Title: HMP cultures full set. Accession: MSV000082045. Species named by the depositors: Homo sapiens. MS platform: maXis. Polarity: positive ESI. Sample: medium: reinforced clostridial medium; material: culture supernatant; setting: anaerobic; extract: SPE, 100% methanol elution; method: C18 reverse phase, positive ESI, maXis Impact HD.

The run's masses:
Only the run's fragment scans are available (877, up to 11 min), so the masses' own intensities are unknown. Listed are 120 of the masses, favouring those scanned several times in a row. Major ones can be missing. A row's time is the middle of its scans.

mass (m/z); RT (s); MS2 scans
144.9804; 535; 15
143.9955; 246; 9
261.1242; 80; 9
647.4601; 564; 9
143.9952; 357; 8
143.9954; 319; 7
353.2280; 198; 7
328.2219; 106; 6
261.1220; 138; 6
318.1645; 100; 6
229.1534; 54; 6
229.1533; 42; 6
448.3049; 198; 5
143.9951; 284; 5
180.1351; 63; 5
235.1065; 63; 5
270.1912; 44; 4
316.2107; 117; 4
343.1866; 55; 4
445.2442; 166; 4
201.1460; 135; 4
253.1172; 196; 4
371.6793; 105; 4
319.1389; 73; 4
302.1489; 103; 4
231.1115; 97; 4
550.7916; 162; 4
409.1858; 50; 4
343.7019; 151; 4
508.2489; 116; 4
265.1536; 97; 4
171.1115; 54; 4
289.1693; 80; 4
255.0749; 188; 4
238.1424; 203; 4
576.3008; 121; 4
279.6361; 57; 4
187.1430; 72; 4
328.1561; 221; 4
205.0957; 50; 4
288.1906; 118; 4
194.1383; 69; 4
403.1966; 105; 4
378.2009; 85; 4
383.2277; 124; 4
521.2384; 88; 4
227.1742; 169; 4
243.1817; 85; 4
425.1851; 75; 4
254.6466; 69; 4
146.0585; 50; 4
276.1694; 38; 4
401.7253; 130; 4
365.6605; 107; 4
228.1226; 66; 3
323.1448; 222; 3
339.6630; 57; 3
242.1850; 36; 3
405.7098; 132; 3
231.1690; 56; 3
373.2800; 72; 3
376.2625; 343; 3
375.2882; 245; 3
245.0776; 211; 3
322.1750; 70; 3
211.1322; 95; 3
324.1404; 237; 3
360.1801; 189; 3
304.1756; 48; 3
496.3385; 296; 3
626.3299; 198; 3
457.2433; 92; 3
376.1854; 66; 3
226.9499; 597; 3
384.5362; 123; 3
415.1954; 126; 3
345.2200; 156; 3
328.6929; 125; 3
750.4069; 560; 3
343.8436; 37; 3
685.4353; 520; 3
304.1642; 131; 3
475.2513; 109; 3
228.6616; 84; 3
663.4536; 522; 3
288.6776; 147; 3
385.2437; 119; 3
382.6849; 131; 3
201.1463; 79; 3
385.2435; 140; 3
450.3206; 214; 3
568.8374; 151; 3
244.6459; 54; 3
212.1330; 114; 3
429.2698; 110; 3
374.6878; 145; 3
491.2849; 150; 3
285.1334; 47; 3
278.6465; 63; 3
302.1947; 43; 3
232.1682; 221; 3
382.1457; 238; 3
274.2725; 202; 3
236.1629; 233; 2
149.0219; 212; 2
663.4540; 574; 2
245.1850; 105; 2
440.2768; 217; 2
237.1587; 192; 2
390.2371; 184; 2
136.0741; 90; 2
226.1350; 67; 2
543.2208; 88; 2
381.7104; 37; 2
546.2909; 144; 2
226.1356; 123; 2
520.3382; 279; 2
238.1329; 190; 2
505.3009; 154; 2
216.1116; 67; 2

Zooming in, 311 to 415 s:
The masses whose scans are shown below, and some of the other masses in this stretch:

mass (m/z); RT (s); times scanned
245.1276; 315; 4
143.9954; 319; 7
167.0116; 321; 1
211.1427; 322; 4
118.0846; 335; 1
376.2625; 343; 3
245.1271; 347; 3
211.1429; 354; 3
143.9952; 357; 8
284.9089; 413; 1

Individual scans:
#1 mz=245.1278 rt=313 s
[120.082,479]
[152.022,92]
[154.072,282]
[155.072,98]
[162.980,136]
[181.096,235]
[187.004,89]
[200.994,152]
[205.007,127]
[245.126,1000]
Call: Ion formula probably C14H17N2O2+.

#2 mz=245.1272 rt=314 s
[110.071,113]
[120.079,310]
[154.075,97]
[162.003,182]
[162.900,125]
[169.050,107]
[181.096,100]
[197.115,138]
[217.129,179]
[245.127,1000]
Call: The ion is C14H17N2O2+. A better scan would help confirm this.

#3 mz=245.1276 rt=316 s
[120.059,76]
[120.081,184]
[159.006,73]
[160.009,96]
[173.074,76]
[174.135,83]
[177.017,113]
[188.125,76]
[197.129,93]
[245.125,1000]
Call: The ion is C14H17N2O2+. A better scan would help confirm this.

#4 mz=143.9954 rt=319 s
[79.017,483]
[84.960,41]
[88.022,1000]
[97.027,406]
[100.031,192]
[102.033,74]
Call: Fragments with one fitting formula: 79.017 C5H3O+.

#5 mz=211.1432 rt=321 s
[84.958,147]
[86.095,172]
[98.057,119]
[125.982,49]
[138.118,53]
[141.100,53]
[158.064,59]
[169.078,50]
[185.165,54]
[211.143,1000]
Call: Ion formula probably C11H19N2O2+.

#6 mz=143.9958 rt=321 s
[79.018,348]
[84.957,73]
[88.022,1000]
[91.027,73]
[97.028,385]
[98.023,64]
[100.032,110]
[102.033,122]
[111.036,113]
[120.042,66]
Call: Fragments with one fitting formula: 79.018 C5H3O+.

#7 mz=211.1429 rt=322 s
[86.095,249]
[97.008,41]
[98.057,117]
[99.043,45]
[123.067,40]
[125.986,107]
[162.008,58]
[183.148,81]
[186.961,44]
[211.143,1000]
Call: The ion is C11H19N2O2+. A better scan would help confirm this.

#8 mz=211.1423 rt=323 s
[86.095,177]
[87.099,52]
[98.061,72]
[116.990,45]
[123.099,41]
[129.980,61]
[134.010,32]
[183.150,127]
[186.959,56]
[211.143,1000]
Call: The ion is C11H19N2O2+. A better scan would help confirm this.

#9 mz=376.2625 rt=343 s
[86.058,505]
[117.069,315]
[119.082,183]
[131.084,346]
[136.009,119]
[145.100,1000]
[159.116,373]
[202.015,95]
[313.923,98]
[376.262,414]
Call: The ion is C26H34NO+. A better scan would help confirm this.
Peak assignments: 117.069 = C9H9+; 131.084 = C10H11+; 145.100 = C11H13+; 159.116 = C12H15+; 376.262 = precursor

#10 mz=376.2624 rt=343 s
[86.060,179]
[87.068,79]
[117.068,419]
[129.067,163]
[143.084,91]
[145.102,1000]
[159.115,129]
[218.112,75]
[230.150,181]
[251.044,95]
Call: The ion is C26H34NO+. A better scan would help confirm this.

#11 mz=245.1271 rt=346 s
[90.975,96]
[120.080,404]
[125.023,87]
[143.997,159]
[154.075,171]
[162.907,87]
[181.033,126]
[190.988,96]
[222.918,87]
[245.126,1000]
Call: [M+H]+ of C14H16N2O2; a weak lead is cyclo(L-Phe-D-Pro), O=C1NC(Cc2ccccc2)C(=O)N2CCCC12 or something close to it.

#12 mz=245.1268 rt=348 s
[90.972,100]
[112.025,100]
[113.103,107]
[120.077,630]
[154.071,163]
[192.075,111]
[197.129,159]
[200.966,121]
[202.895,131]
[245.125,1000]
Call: The ion is C14H17N2O2+. A better scan would help confirm this. Much of the strong signal is not assigned to this ion.

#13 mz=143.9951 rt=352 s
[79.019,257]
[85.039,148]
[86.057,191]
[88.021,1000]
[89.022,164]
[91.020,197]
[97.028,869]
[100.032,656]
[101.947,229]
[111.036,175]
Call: Neutral losses: C3H6 to 101.947.

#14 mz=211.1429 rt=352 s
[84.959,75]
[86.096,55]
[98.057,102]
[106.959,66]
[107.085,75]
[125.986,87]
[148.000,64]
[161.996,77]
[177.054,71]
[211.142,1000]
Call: The ion is C11H19N2O2+. A better scan would help confirm this.

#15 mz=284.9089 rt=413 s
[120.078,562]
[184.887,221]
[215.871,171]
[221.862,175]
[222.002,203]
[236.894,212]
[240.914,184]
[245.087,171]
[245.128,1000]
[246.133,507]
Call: Not annotated.

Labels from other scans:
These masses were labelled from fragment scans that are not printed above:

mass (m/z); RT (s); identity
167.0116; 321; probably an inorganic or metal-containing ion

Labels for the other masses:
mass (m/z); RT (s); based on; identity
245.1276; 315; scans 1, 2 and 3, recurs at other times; tentatively C14H17N2O2+ (perhaps background, or a peak's tail)
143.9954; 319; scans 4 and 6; not assigned
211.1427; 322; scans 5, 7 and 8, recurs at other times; tentatively C11H19N2O2+ (perhaps background, or a peak's tail)
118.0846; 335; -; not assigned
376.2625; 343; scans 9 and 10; probably C26H34NO+
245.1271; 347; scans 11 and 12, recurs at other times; tentatively cyclo(L-Phe-D-Pro) or an isomer, C14H16N2O2 [M+H]+ (perhaps background, or a peak's tail)
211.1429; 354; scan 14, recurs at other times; probably C11H19N2O2+ (perhaps background, or a peak's tail)
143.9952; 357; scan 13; not assigned
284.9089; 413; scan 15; not assigned